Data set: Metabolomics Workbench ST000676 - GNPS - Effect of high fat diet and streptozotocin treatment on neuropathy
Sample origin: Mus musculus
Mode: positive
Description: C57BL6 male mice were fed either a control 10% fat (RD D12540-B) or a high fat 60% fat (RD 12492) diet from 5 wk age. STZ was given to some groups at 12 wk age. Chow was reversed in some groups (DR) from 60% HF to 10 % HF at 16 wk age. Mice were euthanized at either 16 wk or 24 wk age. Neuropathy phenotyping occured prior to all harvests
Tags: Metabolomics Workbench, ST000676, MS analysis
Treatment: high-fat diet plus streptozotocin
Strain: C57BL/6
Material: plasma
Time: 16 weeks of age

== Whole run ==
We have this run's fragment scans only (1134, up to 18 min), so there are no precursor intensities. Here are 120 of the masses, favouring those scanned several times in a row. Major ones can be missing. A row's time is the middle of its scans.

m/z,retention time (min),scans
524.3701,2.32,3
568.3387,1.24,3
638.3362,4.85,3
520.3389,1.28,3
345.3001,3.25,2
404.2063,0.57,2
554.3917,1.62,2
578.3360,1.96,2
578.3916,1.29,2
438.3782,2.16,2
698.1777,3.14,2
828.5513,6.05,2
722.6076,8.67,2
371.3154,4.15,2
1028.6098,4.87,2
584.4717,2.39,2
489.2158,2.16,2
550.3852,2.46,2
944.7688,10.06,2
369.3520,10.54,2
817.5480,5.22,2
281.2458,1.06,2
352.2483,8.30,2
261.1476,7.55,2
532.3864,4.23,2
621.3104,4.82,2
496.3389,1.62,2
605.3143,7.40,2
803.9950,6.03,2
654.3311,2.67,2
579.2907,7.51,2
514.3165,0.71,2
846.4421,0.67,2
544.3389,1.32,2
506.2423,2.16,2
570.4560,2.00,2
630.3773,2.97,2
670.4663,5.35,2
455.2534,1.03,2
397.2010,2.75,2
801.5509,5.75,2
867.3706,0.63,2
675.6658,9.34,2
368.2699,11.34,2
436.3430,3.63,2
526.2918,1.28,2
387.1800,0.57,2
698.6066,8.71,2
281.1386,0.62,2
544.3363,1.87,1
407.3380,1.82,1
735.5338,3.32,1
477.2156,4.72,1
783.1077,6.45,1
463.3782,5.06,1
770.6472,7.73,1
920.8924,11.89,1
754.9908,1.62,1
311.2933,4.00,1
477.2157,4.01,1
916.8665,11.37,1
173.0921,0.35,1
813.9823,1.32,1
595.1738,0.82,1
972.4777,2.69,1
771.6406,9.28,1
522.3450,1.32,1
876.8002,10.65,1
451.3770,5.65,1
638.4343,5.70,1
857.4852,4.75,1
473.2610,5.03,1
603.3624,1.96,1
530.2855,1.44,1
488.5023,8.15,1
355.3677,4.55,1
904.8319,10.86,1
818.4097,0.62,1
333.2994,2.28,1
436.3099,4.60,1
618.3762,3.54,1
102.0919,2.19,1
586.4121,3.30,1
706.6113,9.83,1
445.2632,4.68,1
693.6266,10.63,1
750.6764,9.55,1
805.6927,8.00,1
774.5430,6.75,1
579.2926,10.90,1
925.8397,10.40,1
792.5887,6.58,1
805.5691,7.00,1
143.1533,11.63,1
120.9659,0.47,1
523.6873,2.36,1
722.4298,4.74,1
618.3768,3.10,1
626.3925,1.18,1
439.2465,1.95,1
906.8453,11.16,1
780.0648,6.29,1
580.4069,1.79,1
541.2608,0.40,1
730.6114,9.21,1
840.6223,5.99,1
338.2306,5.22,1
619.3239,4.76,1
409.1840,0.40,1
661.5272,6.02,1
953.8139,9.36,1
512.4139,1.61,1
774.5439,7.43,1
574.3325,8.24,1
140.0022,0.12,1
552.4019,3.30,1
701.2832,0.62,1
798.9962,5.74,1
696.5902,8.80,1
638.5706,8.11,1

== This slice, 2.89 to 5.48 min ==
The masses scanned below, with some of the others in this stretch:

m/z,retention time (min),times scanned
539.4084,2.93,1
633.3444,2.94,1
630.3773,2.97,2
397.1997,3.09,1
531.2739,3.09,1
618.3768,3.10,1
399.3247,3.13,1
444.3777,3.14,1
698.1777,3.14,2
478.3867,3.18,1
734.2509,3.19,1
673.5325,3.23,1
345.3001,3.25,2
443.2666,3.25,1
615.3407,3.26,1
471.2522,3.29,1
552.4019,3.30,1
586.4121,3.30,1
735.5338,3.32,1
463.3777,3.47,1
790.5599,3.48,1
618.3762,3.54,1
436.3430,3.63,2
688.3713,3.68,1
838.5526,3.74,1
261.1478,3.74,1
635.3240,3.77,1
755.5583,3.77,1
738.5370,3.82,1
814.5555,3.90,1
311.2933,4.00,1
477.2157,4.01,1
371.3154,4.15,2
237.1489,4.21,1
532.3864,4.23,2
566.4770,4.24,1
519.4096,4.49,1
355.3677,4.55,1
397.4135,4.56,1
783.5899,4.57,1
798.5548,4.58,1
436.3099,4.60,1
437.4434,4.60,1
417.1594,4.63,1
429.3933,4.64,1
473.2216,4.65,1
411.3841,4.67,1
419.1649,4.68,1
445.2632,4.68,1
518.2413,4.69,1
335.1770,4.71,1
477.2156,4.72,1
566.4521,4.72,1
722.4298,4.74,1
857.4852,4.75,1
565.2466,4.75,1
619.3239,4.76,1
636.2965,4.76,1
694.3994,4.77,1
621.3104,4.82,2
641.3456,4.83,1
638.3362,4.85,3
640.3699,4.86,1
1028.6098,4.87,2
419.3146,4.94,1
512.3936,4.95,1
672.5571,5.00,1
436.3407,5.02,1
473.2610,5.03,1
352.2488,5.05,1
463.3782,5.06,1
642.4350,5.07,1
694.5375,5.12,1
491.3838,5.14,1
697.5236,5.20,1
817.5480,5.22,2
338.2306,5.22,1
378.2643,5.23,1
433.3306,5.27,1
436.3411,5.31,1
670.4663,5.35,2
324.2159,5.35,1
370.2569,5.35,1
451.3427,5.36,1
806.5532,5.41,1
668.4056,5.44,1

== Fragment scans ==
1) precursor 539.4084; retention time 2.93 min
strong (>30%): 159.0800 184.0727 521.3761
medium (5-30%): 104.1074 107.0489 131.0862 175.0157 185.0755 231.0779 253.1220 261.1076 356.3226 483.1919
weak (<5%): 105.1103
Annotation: By mass alone: 131.0862 C10H11+, 104.1074 C5H14NO+. Possible markers: 104.1074 (choline).

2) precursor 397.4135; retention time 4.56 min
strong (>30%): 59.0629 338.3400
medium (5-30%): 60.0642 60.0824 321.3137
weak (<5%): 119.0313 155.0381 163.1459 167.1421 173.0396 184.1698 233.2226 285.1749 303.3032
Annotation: C25H53N2O+; most likely C25H53N2O as [M]+. No structure assigned. Estimated probability 0.72.
Peak assignments:
338.3400: C22H44NO+
Possible structures for C25H53N2O [M]+ (probability):
CCCCCCCCCCCCCCCCCCC(=O)NCCC[N+](C)(C)C (in silico): 10%
CC(C)CCCC(C)CCCC(C)CCCC(C)CC(=O)NCC[N+](C)(C)C: 3%
not listed: 87%

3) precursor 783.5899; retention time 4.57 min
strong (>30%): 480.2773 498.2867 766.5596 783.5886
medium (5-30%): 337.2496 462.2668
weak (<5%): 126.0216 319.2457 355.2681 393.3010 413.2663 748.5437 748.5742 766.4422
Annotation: C44H83N2O7S+; most likely C44H79NO7S as [M+NH4]+. No structure assigned. Estimated probability 0.81.
Peak assignments:
783.5886: C44H83N2O7S+ precursor
766.5596: C44H80NO7S+
498.2867: C26H44NO6S+
355.2681: C21H39O2S+
Possible structures for C44H79NO7S [M+NH4]+ (probability):
CCCCCCCCC=CCCCCCCCCOC1CCC2(C)C(C1)CC(O)C1C2CC(O)C2(C)C(C(C)CCC(=O)NCCS(=O)(=O)O)CCC12 (in silico): 18%
not listed: 82%

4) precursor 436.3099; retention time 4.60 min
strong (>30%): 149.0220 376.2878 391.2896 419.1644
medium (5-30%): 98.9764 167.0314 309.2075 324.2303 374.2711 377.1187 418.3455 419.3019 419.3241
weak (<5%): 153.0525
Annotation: Mass differences fit CH3NO to 391.2896, C2H4O2 to 376.2878.

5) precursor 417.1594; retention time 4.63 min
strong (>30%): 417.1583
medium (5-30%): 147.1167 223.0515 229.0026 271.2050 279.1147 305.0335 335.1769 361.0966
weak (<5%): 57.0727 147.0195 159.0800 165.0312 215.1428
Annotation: C19H31O6P2+; most likely C19H30O6P2 as [M+H]+. No structure assigned. Estimated probability 0.87.
Peak assignments:
417.1583: C19H31O6P2+ precursor
361.0966: C15H23O6P2+
335.1769: C19H28O3P+
305.0335: C11H15O6P2+
279.1147: C15H20O3P+
229.0026: C5H11O6P2+
223.0515: C11H12O3P+
215.1428: C15H19O+
159.0800: C11H11O+
147.1167: C11H15+
147.0195: C5H8O3P+
Possible structures for C19H30O6P2 [M+H]+ (probability):
CC(C)(C)c1ccc(OP2OCC3(COP(O)OC3)CO2)c(C(C)(C)C)c1: 49%
not listed: 51%

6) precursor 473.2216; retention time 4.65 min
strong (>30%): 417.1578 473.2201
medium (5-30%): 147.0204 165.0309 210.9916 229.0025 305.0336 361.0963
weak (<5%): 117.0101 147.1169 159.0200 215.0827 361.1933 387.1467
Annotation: Mass differences fit C4H8 to 417.1578. Tentative formulas, best first: C23H39O6P2+, score 0.13.

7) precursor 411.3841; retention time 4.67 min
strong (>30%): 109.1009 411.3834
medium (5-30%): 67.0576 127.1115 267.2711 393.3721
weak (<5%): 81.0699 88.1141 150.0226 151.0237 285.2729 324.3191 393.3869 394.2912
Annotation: Best ion formula, uncertain: C26H51O3+. This ion alone may not settle the call. Estimated probability 0.62.
Peak assignments:
411.3834: C26H51O3+ precursor
393.3721: C26H49O2+
127.1115: C8H15O+
109.1009: C8H13+
81.0699: C6H9+

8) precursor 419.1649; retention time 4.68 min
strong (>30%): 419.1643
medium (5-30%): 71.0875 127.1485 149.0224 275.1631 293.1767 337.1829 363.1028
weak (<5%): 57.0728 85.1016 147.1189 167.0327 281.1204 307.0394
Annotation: Best ion formula, uncertain: C19H31O6P2+. What was isolated is the M+2 isotope of that ion. Estimated probability 0.63.

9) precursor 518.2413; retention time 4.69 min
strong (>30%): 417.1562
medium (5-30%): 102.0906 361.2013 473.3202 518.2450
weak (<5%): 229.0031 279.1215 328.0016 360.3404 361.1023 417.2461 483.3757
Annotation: Tentative formulas, best first: C24H40NO9S+, score 0.20.

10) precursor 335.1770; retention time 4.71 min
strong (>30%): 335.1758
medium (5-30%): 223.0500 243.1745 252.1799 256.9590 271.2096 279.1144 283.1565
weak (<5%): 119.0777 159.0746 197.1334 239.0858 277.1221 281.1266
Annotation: Mass differences fit C4H8 to 279.1144.

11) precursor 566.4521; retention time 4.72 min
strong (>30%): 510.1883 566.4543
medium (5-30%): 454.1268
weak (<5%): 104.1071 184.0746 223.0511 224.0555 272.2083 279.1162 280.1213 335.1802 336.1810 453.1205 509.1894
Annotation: Best ion formula, uncertain: C30H65NO6P+.

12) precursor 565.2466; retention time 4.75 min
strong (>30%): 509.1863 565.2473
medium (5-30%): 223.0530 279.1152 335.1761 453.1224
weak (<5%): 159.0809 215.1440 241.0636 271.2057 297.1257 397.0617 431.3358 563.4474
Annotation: Best ion formula, uncertain: C29H43O7P2+. Estimated probability 0.58.
Peak assignments:
565.2473: C29H43O7P2+ precursor
509.1863: C25H35O7P2+
453.1224: C21H27O7P2+
397.0617: C17H19O7P2+
271.2057: C19H27O+

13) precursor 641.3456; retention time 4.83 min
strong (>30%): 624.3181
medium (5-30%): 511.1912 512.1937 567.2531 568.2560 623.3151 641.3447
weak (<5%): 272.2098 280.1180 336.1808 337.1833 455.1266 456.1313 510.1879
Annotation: Mass differences fit NH3 to 624.3181. Tentative formulas, best first: C39H46N4NaO3+, score 0.09; C35H50ClN4O5+, score 0.08.

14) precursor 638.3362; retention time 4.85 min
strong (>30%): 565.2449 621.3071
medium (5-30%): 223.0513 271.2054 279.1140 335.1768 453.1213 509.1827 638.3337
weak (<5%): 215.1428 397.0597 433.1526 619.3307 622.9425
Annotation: Best ion formula, uncertain: C33H54NO7P2+. Estimated probability 0.59.
Peak assignments:
638.3337: C33H54NO7P2+ precursor
621.3071: C33H51O7P2+
565.2449: C29H43O7P2+
509.1827: C25H35O7P2+
453.1213: C21H27O7P2+
279.1140: C15H20O3P+
271.2054: C19H27O+
223.0513: C11H12O3P+
Possible structures for C33H50O7P2 [M+NH4]+ (probability):
CC(C)(C)c1ccc(OP2OCC3(CO2)COP(=O)(Oc2ccc(C(C)(C)C)cc2C(C)(C)C)OC3)c(C(C)(C)C)c1: 39%
not listed: 61%

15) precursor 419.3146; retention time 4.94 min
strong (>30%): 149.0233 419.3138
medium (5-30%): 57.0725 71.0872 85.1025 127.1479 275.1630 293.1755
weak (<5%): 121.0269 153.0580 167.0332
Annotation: Likely Diisononyl phthalate, CC(C)CCCCCCOC(=O)c1ccccc1C(=O)OCCCCCCC(C)C or a close isomer (C26H42O4, [M+H]+). Estimated probability 0.76.
Peak assignments:
419.3138: C26H43O4+ precursor
293.1755: C17H25O4+
275.1630: C17H23O3+
149.0233: C8H5O3+
127.1479: C9H19+

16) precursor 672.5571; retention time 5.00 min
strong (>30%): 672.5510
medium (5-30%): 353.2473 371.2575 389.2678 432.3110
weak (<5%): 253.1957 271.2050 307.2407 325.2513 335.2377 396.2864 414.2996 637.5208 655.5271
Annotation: Formula only (level 4): ion C42H74NO5+; adduct uncertain.
Peak assignments:
672.5510: C42H74NO5+ precursor
655.5271: C42H71O5+
637.5208: C42H69O4+
432.3110: C26H42NO4+
414.2996: C26H40NO3+
389.2678: C24H37O4+
371.2575: C24H35O3+
353.2473: C24H33O2+
335.2377: C24H31O+
325.2513: C23H33O+
307.2407: C23H31+
271.2050: C19H27O+
253.1957: C19H25+

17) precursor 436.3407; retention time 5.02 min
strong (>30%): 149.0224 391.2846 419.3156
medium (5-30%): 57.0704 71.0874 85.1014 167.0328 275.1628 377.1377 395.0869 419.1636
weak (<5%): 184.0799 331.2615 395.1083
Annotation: Mass differences fit NH3 to 419.3156, C2H7N to 391.2846. By mass alone: 85.1014 C6H13+, 57.0704 C4H9+.

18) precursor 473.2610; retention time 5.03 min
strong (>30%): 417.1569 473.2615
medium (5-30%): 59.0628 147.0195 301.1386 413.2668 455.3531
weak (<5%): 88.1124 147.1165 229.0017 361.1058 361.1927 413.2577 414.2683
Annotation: By mass alone: 147.1165 C11H15+, 88.1124 C5H14N+.

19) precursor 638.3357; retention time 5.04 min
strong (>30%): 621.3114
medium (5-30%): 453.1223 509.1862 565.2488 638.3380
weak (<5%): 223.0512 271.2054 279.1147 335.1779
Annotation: Best ion formula, uncertain: C33H54NO7P2+. Estimated probability 0.59.
Peak assignments:
638.3380: C33H54NO7P2+ precursor
621.3114: C33H51O7P2+
565.2488: C29H43O7P2+
509.1862: C25H35O7P2+
453.1223: C21H27O7P2+
Possible structures for C33H50O7P2 [M+NH4]+ (probability):
CC(C)(C)c1ccc(OP2OCC3(CO2)COP(=O)(Oc2ccc(C(C)(C)C)cc2C(C)(C)C)OC3)c(C(C)(C)C)c1: 39%
not listed: 61%

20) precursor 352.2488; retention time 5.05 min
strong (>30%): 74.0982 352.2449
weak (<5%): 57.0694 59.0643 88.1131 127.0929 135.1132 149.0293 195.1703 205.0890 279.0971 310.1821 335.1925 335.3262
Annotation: Best ion formula, uncertain: C20H34NO4+. The call may need more than this one scan.

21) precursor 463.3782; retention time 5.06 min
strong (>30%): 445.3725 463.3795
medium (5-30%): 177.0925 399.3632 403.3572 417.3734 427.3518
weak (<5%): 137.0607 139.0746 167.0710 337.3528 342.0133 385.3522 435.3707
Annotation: Best ion formula, uncertain: C29H51O4+. The call may need more than this one scan.

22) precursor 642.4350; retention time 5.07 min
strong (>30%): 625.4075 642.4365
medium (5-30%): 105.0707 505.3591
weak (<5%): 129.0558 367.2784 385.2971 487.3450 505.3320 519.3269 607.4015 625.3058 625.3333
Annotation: Best ion formula, uncertain: C38H60NO7+. Estimated probability 0.51.
Peak assignments:
642.4365: C38H60NO7+ precursor
625.4075: C38H57O7+
105.0707: C8H9+
Possible structures for C38H56O7 [M+NH4]+ (probability):
CCCCCCCCCCCCCCCC(=O)OCC(O)C1OC(c2ccc(C)cc2)OC2COC(c3ccc(C)cc3)OC21 (in silico): 10%
not listed: 90%

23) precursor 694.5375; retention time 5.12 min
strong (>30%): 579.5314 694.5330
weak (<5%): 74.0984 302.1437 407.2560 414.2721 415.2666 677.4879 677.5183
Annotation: Composition C37H77NO8P+; not identified further.

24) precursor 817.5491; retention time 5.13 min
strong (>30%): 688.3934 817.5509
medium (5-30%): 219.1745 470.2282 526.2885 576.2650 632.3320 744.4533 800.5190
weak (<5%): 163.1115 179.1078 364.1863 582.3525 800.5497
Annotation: Best ion formula, uncertain: C48H73N4O7+. A better scan would help confirm this. Estimated probability 0.68.
Peak assignments:
817.5509: C48H73N4O7+ precursor
800.5190: C48H70N3O7+
744.4533: C44H62N3O7+
688.3934: C40H54N3O7+
632.3320: C36H46N3O7+
582.3525: C33H48N3O6+
526.2885: C29H40N3O6+
470.2282: C25H32N3O6+
364.1863: C18H26N3O5+
219.1745: C15H23O+
179.1078: C11H15O2+
163.1115: C11H15O+

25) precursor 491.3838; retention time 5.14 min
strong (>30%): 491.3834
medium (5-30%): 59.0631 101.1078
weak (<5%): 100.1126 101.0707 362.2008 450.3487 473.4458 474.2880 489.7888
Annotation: By mass alone: 101.1078 C5H13N2+, 101.0707 C4H9N2O+, 100.1126 C6H14N+.

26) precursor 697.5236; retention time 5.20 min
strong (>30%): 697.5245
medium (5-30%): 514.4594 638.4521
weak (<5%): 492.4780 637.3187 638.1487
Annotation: C37H75N2NaO6P+; most likely C37H75N2O6P as [M+Na]+. No structure assigned. Estimated probability 0.78. Likely class: Sphingolipids.
Peak assignments:
697.5245: C37H75N2NaO6P+ precursor
638.4521: C34H66NNaO6P+

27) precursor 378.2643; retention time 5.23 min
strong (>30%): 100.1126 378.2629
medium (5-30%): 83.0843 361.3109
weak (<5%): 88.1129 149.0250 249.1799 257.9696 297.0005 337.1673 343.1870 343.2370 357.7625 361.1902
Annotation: By mass alone: 100.1126 C6H14N+. Tentative formulas, best first: C22H36NO4+, score 0.13.

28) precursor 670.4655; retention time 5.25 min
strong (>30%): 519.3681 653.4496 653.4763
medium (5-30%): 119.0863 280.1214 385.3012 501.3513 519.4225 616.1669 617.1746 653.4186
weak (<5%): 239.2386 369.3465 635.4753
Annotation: Best ion formula, uncertain: C40H64NO7+. A better scan would help confirm this.

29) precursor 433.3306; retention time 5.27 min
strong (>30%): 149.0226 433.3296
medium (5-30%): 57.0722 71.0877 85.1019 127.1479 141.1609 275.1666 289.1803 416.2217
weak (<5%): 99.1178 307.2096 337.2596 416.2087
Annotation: Best ion formula, uncertain: C27H45O4+. The call may need more than this one scan. Estimated probability 0.58.
Peak assignments:
433.3296: C27H45O4+ precursor
289.1803: C18H25O3+
149.0226: C8H5O3+
127.1479: C9H19+
99.1178: C7H15+
85.1019: C6H13+

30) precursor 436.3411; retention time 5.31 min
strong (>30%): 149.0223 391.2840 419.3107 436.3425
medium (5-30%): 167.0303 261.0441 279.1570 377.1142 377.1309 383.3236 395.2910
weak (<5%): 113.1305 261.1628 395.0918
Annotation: Mass differences fit C2H7N to 391.2840.

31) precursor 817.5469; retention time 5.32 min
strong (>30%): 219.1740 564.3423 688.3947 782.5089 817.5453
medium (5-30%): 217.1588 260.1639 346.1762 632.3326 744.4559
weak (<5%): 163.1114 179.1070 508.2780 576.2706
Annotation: C48H73N4O7+; most likely C48H69N3O7 as [M+NH4]+. No structure assigned. Estimated probability 0.74. Likely class: Benzene and substituted derivatives.
Peak assignments:
817.5453: C48H73N4O7+ precursor
782.5089: C48H68N3O6+
744.4559: C44H62N3O7+
688.3947: C40H54N3O7+
632.3326: C36H46N3O7+
564.3423: C33H46N3O5+
346.1762: C18H24N3O4+
260.1639: C16H22NO2+
219.1740: C15H23O+
217.1588: C15H21O+
Possible structures for C48H69N3O7 [M+NH4]+ (probability):
CC(C)(C)c1cc(Cn2c(=O)n(Cc3cc(C(C)(C)C)c(O)c(C(C)(C)C)c3)c(=O)n(C(O)c3cc(C(C)(C)C)c(O)c(C(C)(C)C)c3)c2=O)cc(C(C)(C)C)c1O (in silico): 12%
CC(C)(C)c1cc(Cn2c(=O)n(Cc3cc(C(C)(C)C)c(O)c(C(C)(C)C)c3)c(=O)n(Cc3cc(C(C)(C)C)c(O)c(C(C)(C)CO)c3)c2=O)cc(C(C)(C)C)c1O (in silico): 4%
not listed: 84%

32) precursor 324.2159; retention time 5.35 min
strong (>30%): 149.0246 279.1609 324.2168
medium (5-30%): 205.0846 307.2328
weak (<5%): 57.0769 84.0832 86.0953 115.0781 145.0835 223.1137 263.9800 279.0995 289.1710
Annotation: Best ion formula, uncertain: C18H30NO4+. The call may need more than this one scan.

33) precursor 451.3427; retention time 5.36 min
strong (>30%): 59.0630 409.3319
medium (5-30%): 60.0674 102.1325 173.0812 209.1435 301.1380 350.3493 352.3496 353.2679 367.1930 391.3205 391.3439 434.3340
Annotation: Mass differences fit C2H2O to 409.3319, C2H4O2 to 391.3205.

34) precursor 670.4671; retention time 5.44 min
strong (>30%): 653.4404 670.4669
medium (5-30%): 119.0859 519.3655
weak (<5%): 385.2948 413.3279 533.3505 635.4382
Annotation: C40H64NO7+; most likely C40H60O7 as [M+NH4]+. No structure assigned. Estimated probability 0.79.
Peak assignments:
670.4669: C40H64NO7+ precursor
653.4404: C40H61O7+
519.3655: C31H51O6+
385.2948: C22H41O5+
119.0859: C9H11+

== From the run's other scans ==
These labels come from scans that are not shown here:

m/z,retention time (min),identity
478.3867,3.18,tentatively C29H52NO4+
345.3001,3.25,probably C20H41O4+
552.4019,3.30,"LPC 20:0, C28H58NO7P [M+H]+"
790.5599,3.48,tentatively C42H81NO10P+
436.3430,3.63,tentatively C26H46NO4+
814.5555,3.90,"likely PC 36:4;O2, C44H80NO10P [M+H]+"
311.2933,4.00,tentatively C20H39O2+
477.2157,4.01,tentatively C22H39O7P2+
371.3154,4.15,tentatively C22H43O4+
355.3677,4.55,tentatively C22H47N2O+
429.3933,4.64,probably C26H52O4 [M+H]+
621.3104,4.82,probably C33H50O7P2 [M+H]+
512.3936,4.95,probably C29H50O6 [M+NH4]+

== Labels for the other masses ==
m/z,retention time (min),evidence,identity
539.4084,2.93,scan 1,unknown
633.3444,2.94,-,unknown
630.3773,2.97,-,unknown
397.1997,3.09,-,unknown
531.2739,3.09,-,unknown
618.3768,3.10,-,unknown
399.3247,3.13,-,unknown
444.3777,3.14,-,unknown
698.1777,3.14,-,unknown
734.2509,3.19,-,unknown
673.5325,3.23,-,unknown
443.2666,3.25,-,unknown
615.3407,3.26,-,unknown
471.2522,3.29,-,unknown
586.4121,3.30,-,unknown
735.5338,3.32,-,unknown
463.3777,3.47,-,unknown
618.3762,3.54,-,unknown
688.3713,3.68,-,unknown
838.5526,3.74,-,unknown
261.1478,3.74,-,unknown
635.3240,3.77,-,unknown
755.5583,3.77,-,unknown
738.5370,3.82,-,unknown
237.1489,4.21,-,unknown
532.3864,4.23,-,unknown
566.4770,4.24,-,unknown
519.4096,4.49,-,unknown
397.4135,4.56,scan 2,probably C25H53N2O [M]+
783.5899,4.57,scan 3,probably C44H79NO7S [M+NH4]+
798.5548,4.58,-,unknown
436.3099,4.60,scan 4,unknown
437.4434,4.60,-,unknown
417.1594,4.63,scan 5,probably C19H30O6P2 [M+H]+
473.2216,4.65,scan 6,unknown
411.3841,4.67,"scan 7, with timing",probably [M+H-H2O]+ of the molecule that gives 429.3933 (C26H52O4)
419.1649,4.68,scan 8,perhaps an isotope peak of C19H31O6P2+
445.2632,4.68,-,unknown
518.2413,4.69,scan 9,unknown
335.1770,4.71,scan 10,unknown
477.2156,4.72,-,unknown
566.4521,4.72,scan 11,tentatively C30H65NO6P+
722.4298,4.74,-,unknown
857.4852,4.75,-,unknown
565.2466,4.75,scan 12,tentatively C29H43O7P2+
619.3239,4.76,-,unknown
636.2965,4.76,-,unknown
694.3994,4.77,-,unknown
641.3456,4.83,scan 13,unknown
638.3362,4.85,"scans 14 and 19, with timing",probably [M+NH4]+ of the molecule that gives 621.3104 (C33H50O7P2)
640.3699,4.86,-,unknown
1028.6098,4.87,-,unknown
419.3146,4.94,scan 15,"likely Diisononyl phthalate or an isomer, C26H42O4 [M+H]+, usually a lab contaminant"
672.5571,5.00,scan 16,C42H74NO5+
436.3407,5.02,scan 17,unknown
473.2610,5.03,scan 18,unknown
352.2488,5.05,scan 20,tentatively C20H34NO4+
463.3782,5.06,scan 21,tentatively C29H51O4+
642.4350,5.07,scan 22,tentatively C38H60NO7+
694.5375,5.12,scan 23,probably C37H77NO8P+
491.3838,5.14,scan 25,unknown
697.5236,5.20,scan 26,probably C37H75N2O6P [M+Na]+
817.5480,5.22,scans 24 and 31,probably C48H69N3O7 [M+NH4]+
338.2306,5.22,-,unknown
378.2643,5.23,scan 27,unknown
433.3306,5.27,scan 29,tentatively C27H45O4+
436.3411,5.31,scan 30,unknown
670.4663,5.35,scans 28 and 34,probably C40H60O7 [M+NH4]+
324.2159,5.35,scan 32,tentatively C18H30NO4+
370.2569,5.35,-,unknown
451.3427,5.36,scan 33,unknown
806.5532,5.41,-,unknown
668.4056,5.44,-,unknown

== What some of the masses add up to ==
- At 4.64 min, 2 masses probably come from one molecule, C26H52O4: 429.3933 [M+H]+ and 411.3841 [M+H-H2O]+.
- At 4.82 min, 2 masses probably come from one molecule, C33H50O7P2: 621.3104 [M+H]+ and 638.3362 [M+NH4]+.